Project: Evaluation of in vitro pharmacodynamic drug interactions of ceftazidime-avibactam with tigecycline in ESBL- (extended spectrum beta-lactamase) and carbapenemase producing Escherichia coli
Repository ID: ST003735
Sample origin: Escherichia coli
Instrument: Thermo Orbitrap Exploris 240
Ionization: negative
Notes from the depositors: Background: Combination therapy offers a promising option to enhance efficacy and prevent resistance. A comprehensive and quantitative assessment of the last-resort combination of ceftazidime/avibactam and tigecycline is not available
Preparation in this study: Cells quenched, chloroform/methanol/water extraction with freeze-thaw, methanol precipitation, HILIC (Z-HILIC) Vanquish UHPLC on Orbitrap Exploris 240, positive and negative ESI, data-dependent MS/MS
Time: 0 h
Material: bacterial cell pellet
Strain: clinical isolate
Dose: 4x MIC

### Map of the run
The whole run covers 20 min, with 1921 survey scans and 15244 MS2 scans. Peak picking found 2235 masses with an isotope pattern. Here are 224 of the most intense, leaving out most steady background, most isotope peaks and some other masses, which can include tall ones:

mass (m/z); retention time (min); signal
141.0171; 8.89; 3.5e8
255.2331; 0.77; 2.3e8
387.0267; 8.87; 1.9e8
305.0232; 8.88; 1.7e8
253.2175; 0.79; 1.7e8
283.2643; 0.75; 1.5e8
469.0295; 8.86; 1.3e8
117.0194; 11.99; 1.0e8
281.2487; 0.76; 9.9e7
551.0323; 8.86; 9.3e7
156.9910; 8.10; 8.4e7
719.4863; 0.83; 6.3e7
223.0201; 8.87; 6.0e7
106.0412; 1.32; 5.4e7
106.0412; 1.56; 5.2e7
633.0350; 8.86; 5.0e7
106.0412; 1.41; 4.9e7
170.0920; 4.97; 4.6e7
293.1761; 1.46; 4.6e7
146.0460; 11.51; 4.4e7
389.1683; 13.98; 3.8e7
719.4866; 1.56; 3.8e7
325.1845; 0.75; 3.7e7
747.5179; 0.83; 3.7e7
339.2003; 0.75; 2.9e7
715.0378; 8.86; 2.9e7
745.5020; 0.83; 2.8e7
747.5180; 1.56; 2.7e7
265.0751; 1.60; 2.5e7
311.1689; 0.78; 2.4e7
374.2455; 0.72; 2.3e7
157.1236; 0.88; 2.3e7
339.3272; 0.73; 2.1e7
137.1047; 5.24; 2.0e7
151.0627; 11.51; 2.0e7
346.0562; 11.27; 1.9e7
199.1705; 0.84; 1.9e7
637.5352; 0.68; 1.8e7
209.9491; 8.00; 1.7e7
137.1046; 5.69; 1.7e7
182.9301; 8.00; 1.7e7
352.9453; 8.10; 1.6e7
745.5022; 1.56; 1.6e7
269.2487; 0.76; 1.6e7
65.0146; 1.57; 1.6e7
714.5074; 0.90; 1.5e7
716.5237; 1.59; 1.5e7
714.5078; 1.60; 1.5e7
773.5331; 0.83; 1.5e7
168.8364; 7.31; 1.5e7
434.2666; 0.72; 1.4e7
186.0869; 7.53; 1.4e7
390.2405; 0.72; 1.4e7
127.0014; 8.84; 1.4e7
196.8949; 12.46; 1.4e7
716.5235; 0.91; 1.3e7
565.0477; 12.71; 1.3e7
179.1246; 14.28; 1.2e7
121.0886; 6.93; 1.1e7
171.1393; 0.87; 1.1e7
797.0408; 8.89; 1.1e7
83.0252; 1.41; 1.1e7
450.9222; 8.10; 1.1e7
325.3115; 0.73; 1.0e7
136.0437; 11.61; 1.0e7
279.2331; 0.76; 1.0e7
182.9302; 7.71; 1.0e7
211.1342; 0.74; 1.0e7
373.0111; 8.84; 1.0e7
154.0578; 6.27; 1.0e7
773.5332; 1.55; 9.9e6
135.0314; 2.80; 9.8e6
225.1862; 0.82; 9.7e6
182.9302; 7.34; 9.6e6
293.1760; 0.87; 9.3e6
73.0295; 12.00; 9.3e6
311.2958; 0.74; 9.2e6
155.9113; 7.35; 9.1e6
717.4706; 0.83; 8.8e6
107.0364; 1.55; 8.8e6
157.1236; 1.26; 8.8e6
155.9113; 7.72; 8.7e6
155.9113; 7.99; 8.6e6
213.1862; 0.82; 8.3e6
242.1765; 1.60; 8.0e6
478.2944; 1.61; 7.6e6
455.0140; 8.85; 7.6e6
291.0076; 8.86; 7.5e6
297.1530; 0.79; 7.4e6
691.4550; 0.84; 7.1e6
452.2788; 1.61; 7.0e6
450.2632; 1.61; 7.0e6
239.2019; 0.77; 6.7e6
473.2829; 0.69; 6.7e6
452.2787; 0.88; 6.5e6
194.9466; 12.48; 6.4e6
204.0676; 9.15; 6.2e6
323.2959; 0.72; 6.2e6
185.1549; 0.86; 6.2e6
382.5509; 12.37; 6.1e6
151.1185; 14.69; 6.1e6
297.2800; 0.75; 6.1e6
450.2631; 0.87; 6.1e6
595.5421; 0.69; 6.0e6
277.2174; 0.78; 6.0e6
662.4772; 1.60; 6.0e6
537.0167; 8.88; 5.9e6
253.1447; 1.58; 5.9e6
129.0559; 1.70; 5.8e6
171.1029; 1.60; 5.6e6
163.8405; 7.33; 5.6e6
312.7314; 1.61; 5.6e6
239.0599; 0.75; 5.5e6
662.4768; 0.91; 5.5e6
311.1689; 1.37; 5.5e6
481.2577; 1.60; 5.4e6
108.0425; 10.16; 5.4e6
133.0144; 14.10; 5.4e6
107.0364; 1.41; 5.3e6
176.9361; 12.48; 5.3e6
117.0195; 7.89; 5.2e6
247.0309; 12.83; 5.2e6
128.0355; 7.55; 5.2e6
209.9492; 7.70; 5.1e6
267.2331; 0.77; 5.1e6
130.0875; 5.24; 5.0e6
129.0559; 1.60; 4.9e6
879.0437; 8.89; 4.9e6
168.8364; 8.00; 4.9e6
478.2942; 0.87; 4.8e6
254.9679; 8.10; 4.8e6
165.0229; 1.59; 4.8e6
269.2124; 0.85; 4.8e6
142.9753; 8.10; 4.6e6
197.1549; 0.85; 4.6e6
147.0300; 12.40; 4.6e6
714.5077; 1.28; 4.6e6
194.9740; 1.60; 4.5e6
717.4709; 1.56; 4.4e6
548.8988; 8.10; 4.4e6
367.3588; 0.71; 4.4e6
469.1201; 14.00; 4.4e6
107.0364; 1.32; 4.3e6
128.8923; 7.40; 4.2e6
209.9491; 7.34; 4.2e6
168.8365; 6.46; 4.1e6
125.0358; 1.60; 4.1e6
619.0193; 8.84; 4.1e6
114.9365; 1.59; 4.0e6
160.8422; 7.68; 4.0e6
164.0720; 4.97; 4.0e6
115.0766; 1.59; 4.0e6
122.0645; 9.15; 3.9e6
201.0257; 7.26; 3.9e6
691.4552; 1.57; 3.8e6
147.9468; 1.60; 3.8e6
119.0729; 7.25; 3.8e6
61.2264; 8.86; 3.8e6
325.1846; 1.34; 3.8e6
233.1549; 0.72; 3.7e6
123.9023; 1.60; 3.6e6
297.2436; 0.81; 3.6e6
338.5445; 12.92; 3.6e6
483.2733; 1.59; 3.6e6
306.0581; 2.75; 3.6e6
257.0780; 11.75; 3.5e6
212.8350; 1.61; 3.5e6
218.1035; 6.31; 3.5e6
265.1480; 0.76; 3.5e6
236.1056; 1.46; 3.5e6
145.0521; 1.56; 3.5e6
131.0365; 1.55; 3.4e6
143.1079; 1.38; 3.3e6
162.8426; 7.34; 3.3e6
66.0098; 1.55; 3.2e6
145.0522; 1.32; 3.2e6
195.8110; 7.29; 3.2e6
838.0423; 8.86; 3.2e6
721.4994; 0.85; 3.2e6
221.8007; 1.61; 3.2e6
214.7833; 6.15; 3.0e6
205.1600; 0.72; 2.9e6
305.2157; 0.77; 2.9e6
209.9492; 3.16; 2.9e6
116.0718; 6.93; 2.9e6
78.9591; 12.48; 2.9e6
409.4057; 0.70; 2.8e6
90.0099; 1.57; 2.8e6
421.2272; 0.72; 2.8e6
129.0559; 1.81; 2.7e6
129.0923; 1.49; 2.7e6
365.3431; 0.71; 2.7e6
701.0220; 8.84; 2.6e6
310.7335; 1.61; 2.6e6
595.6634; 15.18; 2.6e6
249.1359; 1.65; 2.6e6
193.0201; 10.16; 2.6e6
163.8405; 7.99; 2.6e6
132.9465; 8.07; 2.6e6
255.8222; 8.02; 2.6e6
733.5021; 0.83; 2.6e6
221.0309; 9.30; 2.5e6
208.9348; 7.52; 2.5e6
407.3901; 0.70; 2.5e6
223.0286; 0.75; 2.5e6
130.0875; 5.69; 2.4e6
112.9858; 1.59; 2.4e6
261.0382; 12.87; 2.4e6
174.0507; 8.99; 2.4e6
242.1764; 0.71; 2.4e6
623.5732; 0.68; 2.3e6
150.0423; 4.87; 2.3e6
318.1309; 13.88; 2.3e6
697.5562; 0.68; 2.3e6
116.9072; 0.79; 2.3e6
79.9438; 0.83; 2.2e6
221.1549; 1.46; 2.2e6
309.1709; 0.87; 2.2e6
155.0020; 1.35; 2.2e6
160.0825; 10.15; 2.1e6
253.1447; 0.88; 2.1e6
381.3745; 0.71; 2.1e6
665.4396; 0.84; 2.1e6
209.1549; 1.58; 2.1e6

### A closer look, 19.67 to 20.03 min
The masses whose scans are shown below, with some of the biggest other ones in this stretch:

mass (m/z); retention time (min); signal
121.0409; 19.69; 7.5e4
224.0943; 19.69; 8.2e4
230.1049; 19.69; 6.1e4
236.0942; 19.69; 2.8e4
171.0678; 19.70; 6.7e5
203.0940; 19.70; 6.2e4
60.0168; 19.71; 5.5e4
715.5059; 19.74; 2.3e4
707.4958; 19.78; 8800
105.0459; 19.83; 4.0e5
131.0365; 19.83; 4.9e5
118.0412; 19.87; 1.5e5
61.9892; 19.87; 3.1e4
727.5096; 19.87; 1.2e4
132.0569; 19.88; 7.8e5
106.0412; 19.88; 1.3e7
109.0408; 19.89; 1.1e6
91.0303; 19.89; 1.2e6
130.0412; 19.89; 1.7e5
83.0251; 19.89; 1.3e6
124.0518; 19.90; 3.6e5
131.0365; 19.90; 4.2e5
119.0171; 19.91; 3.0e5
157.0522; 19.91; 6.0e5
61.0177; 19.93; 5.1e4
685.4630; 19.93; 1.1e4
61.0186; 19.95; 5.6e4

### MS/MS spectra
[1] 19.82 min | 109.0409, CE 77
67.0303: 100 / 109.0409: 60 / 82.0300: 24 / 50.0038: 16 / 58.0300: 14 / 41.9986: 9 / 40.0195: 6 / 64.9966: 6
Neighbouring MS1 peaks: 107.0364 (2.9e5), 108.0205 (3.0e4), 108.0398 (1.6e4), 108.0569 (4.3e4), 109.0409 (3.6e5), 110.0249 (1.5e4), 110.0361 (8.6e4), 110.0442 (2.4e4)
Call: C5H5N2O-; most likely C5H6N2O as [M-H]-. No structure assigned.
Assigned peaks:
40.0195 C2H2N- loss of C3H3NO
41.9986 CNO- loss of C4H5N
50.0038 C3N- loss of C2H5NO
67.0303 C3H3N2- loss of C2H2O
82.0300 C4H4NO- loss of HCN
109.0409 precursor
Structure candidates for C5H6N2O [M-H]-, most likely first:
0.30 N-[(Z)-2-cyanoethenyl]acetamide, CC(=O)NC=CC#N
0.08 N-(1-cyanoethenyl)acetamide, C=C(C#N)NC(C)=O
0.62 none of these

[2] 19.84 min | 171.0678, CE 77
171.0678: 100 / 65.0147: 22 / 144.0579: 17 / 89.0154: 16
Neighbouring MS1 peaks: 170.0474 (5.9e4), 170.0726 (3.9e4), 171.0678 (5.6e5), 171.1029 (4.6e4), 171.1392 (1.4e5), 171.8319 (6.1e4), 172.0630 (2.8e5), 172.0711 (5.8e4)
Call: C9H7N4-; most likely C9H8N4 as [M-H]-. No structure assigned.
Assigned peaks:
65.0147 C3HN2-
144.0579 C8H6N3- loss of HCN
171.0678 precursor
Structure candidates for C9H8N4 [M-H]-, most likely first:
0.21 2-ethylpropane-1,1,3,3-tetracarbonitrile, CCC(C(C#N)C#N)C(C#N)C#N
0.21 2,2-dimethylpropane-1,1,3,3-tetracarbonitrile, CC(C)(C(C#N)C#N)C(C#N)C#N
0.09 2-amino-4,6-dimethylpyridine-3,5-dicarbonitrile, Cc1nc(N)c(C#N)c(C)c1C#N
0.03 4-amino-2-methylpenta-1,3-diene-1,1,3-tricarbonitrile, CC(N)=C(C#N)C(C)=C(C#N)C#N
0.46 none of these

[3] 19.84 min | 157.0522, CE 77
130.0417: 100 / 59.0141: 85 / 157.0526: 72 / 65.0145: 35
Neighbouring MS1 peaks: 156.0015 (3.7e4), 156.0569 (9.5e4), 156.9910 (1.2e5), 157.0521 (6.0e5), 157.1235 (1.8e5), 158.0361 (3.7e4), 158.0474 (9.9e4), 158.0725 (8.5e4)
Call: C8H5N4-; most likely C8H6N4 as [M-H]-. No structure assigned.
Assigned peaks:
65.0145 C3HN2- loss of C5H4N2
130.0417 C7H4N3- loss of HCN
157.0526 precursor
Structure candidates for C8H6N4 [M-H]-, most likely first:
0.06 [3-(cyanoamino)phenyl]cyanamide, N#CNc1cccc(NC#N)c1
0.06 [2-(cyanoamino)phenyl]cyanamide, N#CNc1ccccc1NC#N
0.05 quinoxaline-2,3-diimine, N=C1N=c2ccccc2=NC1=N
0.04 [4-(cyanoamino)phenyl]cyanamide, N#CNc1ccc(NC#N)cc1
0.79 none of these

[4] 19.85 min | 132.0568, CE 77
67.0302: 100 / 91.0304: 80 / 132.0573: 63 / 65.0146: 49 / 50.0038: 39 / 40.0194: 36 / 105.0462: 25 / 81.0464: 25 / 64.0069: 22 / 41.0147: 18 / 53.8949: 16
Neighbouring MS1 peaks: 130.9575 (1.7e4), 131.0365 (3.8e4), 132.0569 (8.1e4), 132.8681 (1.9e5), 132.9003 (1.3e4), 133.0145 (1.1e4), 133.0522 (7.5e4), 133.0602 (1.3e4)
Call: Ion formula C7H6N3-; adduct and structure open.
Assigned peaks:
40.0194 C2H2N- loss of C5H4N2
50.0038 C3N- loss of C4H6N2
64.0069 C3N2-•
65.0146 C3HN2- loss of C4H5N
67.0302 C3H3N2- loss of C4H3N
91.0304 C5H3N2- loss of C2H3N
105.0462 C6H5N2- loss of HCN
132.0573 precursor

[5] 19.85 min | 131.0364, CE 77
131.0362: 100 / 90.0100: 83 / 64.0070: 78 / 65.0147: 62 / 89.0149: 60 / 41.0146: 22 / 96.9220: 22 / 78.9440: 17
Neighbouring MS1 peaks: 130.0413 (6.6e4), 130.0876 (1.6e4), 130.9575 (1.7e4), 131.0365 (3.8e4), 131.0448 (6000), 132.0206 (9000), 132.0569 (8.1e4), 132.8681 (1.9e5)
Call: Ion formula C6H3N4-; adduct and structure open. Class: Organonitrogen compounds.
Assigned peaks:
64.0070 C3N2-•
65.0147 C3HN2- loss of C3H2N2
90.0100 C4N3- loss of C2H3N
131.0362 precursor

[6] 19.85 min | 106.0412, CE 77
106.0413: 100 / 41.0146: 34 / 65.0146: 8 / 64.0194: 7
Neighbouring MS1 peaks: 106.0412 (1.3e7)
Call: Ion formula C5H4N3-; adduct and structure open.
Assigned peaks:
64.0194 C4H2N- loss of CH2N2
65.0146 C3HN2- loss of C2H3N
106.0413 precursor

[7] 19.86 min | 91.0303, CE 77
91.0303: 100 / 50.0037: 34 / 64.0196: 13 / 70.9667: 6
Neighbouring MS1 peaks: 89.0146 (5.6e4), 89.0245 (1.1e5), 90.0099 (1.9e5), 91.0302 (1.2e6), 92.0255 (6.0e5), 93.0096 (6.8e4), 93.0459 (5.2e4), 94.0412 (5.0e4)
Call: C5H3N2-; most likely C5H4N2 as [M-H]-. No structure assigned.
Assigned peaks:
50.0037 C3N- loss of C2H3N
64.0196 C4H2N- loss of HCN
91.0303 precursor
Structure candidates for C5H4N2 [M-H]-, most likely first:
0.11 Pyrrole-2-carbonitrile, N#Cc1ccc[nH]1
0.06 1H-pyrrole-3-carbonitrile, N#Cc1cc[nH]c1
0.83 none of these

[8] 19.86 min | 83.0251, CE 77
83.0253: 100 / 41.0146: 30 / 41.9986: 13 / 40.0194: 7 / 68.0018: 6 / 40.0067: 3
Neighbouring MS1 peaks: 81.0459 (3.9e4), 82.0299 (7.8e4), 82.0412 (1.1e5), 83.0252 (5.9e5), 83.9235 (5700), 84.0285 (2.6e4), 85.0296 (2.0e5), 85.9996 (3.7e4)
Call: Ion formula C3H3N2O-; adduct and structure open.
Assigned peaks:
40.0194 C2H2N- loss of HNCO
41.9986 CNO- loss of C2H3N
68.0018 C2N2O-•
83.0253 precursor

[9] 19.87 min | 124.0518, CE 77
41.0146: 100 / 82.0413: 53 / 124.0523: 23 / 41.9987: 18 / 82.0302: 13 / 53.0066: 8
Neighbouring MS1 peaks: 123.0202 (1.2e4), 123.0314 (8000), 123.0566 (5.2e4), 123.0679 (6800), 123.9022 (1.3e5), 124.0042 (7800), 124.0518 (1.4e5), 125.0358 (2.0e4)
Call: C5H6N3O-; most likely C5H7N3O as [M-H]-. No structure assigned.
Assigned peaks:
41.9987 CNO- loss of C4H6N2
82.0302 C4H4NO- loss of CH2N2
82.0413 C3H4N3- loss of C2H2O
124.0523 precursor
Structure candidates for C5H7N3O [M-H]-, most likely first:
0.06 CC1=NC(=N)NC(=O)C1 (in silico)
0.04 6-amino-2-imino-3H-pyridin-4-ol, N=C1CC(O)=CC(N)=N1
0.90 none of these

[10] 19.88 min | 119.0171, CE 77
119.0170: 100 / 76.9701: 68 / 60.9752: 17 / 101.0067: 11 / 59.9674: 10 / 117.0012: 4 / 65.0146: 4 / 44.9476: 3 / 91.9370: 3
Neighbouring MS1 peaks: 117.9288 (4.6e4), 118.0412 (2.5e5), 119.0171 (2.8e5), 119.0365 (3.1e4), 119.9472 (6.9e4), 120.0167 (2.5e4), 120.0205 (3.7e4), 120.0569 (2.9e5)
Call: Ion formula probably C4H7O2S-. Class: Sulfonyls.
Assigned peaks:
60.9752 CHOS- loss of C3H6O
76.9701 CHO2S- loss of C3H6
101.0067 C4H5OS- loss of H2O
119.0170 precursor

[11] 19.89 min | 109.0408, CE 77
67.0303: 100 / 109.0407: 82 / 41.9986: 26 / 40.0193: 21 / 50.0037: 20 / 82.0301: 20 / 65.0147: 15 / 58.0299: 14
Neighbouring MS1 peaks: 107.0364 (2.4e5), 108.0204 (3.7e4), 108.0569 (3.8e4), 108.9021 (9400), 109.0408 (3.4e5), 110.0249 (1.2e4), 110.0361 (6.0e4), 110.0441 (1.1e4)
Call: C5H5N2O-; most likely C5H6N2O as [M-H]-. No structure assigned.
Assigned peaks:
40.0193 C2H2N- loss of C3H3NO
41.9986 CNO- loss of C4H5N
50.0037 C3N- loss of C2H5NO
65.0147 C3HN2- loss of C2H4O
67.0303 C3H3N2- loss of C2H2O
82.0301 C4H4NO- loss of HCN
109.0407 precursor
Structure candidates for C5H6N2O [M-H]-, most likely first:
0.30 N-[(Z)-2-cyanoethenyl]acetamide, CC(=O)NC=CC#N
0.08 N-(1-cyanoethenyl)acetamide, C=C(C#N)NC(C)=O
0.62 none of these

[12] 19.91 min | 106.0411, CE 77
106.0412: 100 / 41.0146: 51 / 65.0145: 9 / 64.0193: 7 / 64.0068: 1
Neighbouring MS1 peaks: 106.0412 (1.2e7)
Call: Ion formula C5H4N3-; adduct and structure open.
Assigned peaks:
64.0193 C4H2N- loss of CH2N2
65.0145 C3HN2- loss of C2H3N
106.0412 precursor

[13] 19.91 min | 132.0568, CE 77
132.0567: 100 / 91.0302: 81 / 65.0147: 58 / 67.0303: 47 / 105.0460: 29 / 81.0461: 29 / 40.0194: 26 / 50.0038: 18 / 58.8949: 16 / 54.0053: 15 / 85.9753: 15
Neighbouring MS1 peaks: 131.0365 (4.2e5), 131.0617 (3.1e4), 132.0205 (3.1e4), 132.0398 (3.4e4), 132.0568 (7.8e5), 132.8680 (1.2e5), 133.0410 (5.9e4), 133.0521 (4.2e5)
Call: Ion formula C7H6N3-; adduct and structure open.
Assigned peaks:
40.0194 C2H2N- loss of C5H4N2
50.0038 C3N- loss of C4H6N2
65.0147 C3HN2- loss of C4H5N
67.0303 C3H3N2- loss of C4H3N
91.0302 C5H3N2- loss of C2H3N
105.0460 C6H5N2- loss of HCN
132.0567 precursor

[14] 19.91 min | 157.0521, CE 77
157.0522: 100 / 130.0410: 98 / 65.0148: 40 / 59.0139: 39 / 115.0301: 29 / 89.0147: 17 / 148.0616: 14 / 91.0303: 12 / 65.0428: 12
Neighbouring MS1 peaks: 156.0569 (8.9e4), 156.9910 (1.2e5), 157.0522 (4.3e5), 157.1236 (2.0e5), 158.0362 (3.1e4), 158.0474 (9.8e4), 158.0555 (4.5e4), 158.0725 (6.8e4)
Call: C8H5N4-; most likely C8H6N4 as [M-H]-. No structure assigned.
Assigned peaks:
65.0148 C3HN2- loss of C5H4N2
91.0303 C5H3N2- loss of C3H2N2
130.0410 C7H4N3- loss of HCN
157.0522 precursor
Structure candidates for C8H6N4 [M-H]-, most likely first:
0.06 [3-(cyanoamino)phenyl]cyanamide, N#CNc1cccc(NC#N)c1
0.06 [2-(cyanoamino)phenyl]cyanamide, N#CNc1ccccc1NC#N
0.05 quinoxaline-2,3-diimine, N=C1N=c2ccccc2=NC1=N
0.04 [4-(cyanoamino)phenyl]cyanamide, N#CNc1ccc(NC#N)cc1
0.79 none of these

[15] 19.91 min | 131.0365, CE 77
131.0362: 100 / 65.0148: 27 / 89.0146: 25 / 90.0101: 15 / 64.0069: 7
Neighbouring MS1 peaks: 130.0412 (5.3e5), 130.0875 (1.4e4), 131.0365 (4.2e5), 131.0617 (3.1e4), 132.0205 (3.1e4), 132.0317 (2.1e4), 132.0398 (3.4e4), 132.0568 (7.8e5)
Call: Ion formula C6H3N4-; adduct and structure open. Class: Organonitrogen compounds.
Assigned peaks:
64.0069 C3N2-•
65.0148 C3HN2- loss of C3H2N2
90.0101 C4N3- loss of C2H3N
131.0362 precursor

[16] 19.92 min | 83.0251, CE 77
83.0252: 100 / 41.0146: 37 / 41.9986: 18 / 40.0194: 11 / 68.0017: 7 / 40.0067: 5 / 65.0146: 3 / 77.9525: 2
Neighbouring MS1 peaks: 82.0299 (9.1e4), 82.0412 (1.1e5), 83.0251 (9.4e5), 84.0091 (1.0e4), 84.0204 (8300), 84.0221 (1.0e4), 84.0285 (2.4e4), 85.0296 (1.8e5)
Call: Ion formula C3H3N2O-; adduct and structure open.
Assigned peaks:
40.0194 C2H2N- loss of HNCO
41.9986 CNO- loss of C2H3N
65.0146 C3HN2- loss of H2O
68.0017 C2N2O-•
83.0252 precursor

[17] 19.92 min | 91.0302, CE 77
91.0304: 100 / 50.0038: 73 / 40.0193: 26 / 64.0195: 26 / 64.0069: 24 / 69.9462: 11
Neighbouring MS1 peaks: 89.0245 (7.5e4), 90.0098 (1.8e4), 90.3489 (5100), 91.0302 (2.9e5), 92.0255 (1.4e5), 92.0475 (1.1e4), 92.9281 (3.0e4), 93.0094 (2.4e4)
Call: Ion formula C5H3N2-; adduct and structure open.
Assigned peaks:
50.0038 C3N- loss of C2H3N
64.0069 C3N2-•
64.0195 C4H2N- loss of HCN
91.0304 precursor

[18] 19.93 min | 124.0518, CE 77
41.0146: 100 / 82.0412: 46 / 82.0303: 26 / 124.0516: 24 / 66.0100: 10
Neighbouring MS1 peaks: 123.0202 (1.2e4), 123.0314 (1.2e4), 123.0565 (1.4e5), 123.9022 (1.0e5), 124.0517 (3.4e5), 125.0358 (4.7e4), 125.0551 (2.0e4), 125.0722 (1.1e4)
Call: Ion formula C5H6N3O-; adduct and structure open.
Assigned peaks:
82.0303 C4H4NO- loss of CH2N2
82.0412 C3H4N3- loss of C2H2O
124.0516 precursor

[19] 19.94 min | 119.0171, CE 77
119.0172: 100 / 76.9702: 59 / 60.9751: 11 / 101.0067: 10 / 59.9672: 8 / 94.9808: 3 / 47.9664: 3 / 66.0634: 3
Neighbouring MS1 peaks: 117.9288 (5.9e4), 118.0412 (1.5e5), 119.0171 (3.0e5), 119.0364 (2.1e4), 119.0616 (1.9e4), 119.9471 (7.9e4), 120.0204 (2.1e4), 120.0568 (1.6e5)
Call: Ion formula probably C4H7O2S-. Class: Sulfonyls.
Assigned peaks:
60.9751 CHOS- loss of C3H6O
76.9702 CHO2S- loss of C3H6
101.0067 C4H5OS- loss of H2O
119.0172 precursor

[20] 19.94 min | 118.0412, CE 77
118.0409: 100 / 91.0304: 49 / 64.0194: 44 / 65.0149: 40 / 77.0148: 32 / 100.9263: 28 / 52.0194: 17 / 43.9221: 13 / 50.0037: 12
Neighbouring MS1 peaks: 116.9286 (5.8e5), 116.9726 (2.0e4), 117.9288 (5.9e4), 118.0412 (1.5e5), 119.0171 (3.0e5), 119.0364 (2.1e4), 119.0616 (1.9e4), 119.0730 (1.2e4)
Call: C6H4N3-; most likely C6H5N3 as [M-H]-. No structure assigned.
Assigned peaks:
50.0037 C3N- loss of C3H4N2
52.0194 C3H2N- loss of C3H2N2
64.0194 C4H2N- loss of C2H2N2
65.0149 C3HN2- loss of C3H3N
77.0148 C4HN2- loss of C2H3N
91.0304 C5H3N2- loss of HCN
118.0409 precursor
Structure candidates for C6H5N3 [M-H]-, most likely first:
0.07 5H-pyrrolo[2,3-b]pyrazine, c1cnc2[nH]ccc2n1
0.05 propane-1,1,3-tricarbonitrile, N#CCCC(C#N)C#N
0.03 Pyrazolopyrimidine, c1cnc2ccnn2c1
0.85 none of these

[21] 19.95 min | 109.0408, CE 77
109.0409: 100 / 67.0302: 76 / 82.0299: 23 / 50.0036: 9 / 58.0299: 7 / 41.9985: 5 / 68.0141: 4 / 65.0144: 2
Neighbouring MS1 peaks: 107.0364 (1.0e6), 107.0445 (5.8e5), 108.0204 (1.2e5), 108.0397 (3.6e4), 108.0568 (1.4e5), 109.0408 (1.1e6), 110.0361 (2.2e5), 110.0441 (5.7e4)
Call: C5H5N2O-; most likely C5H6N2O as [M-H]-. No structure assigned.
Assigned peaks:
41.9985 CNO- loss of C4H5N
50.0036 C3N- loss of C2H5NO
67.0302 C3H3N2- loss of C2H2O
68.0141 C3H2NO- loss of C2H3N
82.0299 C4H4NO- loss of HCN
109.0409 precursor
Structure candidates for C5H6N2O [M-H]-, most likely first:
0.31 N-[(Z)-2-cyanoethenyl]acetamide, CC(=O)NC=CC#N
0.12 N-(1-cyanoethenyl)acetamide, C=C(C#N)NC(C)=O
0.04 1-Acetylimidazole, CC(=O)n1ccnc1
0.53 none of these

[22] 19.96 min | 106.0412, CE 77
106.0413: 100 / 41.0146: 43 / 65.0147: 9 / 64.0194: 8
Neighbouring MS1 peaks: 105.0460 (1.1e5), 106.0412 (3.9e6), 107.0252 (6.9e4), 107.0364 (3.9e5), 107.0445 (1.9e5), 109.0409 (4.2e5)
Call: C5H4N3-; most likely C5H5N3 as [M-H]-. No structure assigned.
Assigned peaks:
64.0194 C4H2N- loss of CH2N2
65.0147 C3HN2- loss of C2H3N
106.0413 precursor
Structure candidates for C5H5N3 [M-H]-, most likely first:
0.10 5-ethynyl-1H-imidazol-2-amine, C#Cc1cnc(N)[nH]1
0.04 CC(CC#N)=NC#N (in silico)
0.86 none of these

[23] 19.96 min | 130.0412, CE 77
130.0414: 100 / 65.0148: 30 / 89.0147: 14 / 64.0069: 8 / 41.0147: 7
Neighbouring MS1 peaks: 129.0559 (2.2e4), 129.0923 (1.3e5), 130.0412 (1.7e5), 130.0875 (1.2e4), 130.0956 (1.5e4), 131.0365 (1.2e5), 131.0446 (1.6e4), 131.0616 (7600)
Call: C7H4N3-; most likely C7H5N3 as [M-H]-. No structure assigned.
Assigned peaks:
64.0069 C3N2-•
65.0148 C3HN2- loss of C4H3N
130.0414 precursor
Structure candidates for C7H5N3 [M-H]-, most likely first:
0.05 (4-iminocyclohexa-2,5-dien-1-ylidene)cyanamide, N#CN=C1C=CC(=N)C=C1
0.05 2-methylprop-1-ene-1,1,3-tricarbonitrile, CC(CC#N)=C(C#N)C#N
0.04 Cc1[nH]c(C#N)cc1C#N (in silico)
0.86 none of these

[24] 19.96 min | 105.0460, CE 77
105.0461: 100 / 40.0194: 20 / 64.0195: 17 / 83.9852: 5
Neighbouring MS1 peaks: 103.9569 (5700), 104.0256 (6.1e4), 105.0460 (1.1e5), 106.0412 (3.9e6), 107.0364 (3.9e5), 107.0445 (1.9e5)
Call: Ion formula C6H5N2-; adduct and structure open.
Assigned peaks:
40.0194 C2H2N- loss of C4H3N
64.0195 C4H2N- loss of C2H3N
105.0461 precursor

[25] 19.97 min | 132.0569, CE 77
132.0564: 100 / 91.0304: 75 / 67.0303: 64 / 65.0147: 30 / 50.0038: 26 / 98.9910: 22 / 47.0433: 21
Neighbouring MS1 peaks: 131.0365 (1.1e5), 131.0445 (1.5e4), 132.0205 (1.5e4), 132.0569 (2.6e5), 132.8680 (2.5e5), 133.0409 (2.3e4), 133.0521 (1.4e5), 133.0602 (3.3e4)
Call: C7H6N3-; most likely C7H7N3 as [M-H]-. No structure assigned.
Assigned peaks:
50.0038 C3N- loss of C4H6N2
65.0147 C3HN2- loss of C4H5N
67.0303 C3H3N2- loss of C4H3N
91.0304 C5H3N2- loss of C2H3N
132.0564 precursor

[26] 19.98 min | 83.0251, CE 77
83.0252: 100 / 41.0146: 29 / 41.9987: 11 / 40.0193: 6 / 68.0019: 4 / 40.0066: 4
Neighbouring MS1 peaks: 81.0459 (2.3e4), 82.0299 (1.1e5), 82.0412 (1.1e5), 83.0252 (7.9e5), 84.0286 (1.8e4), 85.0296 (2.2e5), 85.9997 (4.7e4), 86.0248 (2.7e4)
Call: C3H3N2O-; most likely C3H4N2O as [M-H]-. No structure assigned.
Assigned peaks:
40.0193 C2H2N- loss of HNCO
41.9987 CNO- loss of C2H3N
68.0019 C2N2O-•
83.0252 precursor
Structure candidates for C3H4N2O [M-H]-, most likely first:
0.31 N-cyanoacetamide, CC(=O)NC#N
0.69 none of these

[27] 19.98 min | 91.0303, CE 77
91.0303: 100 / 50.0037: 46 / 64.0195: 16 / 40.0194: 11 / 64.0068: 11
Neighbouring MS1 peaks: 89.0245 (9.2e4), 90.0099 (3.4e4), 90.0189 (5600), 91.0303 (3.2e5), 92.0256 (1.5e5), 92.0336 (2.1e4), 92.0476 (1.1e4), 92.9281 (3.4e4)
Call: Ion formula C5H3N2-; adduct and structure open.
Assigned peaks:
50.0037 C3N- loss of C2H3N
64.0068 C3N2-•
64.0195 C4H2N- loss of HCN
91.0303 precursor

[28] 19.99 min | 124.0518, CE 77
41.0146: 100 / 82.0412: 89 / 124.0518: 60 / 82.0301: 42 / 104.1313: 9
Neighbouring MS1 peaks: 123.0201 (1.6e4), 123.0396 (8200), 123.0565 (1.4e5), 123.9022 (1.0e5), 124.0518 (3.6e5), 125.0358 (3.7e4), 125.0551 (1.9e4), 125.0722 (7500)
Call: Ion formula C5H6N3O-; adduct and structure open.
Assigned peaks:
82.0301 C4H4NO- loss of CH2N2
82.0412 C3H4N3- loss of C2H2O
124.0518 precursor

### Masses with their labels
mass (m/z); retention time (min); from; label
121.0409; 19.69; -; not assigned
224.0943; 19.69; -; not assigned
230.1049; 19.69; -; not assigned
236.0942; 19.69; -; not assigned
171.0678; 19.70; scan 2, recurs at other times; probably C9H8N4 [M-H]- (perhaps background, or a peak's tail)
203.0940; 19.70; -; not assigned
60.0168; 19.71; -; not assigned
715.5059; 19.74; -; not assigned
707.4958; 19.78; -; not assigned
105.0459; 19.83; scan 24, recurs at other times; C6H5N2- (perhaps background, or a peak's tail)
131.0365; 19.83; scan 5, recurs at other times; C6H3N4- (perhaps background, or a peak's tail)
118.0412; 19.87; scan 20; probably C6H5N3 [M-H]-
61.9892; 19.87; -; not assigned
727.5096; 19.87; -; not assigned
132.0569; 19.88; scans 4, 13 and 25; probably C7H7N3 [M-H]-
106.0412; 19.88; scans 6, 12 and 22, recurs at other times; probably C5H5N3 [M-H]- (perhaps background, or a peak's tail)
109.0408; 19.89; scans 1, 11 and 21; probably C5H6N2O [M-H]-
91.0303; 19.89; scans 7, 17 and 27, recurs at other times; probably C5H4N2 [M-H]- (perhaps background, or a peak's tail)
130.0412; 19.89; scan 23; probably C7H5N3 [M-H]-
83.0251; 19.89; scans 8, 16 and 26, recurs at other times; probably C3H4N2O [M-H]- (perhaps background, or a peak's tail)
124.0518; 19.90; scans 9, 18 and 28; probably C5H7N3O [M-H]-
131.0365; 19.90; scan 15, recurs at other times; C6H3N4- (perhaps background, or a peak's tail)
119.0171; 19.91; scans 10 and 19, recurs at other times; tentatively C4H7O2S- (perhaps background, or a peak's tail)
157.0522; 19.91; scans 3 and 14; probably C8H6N4 [M-H]-
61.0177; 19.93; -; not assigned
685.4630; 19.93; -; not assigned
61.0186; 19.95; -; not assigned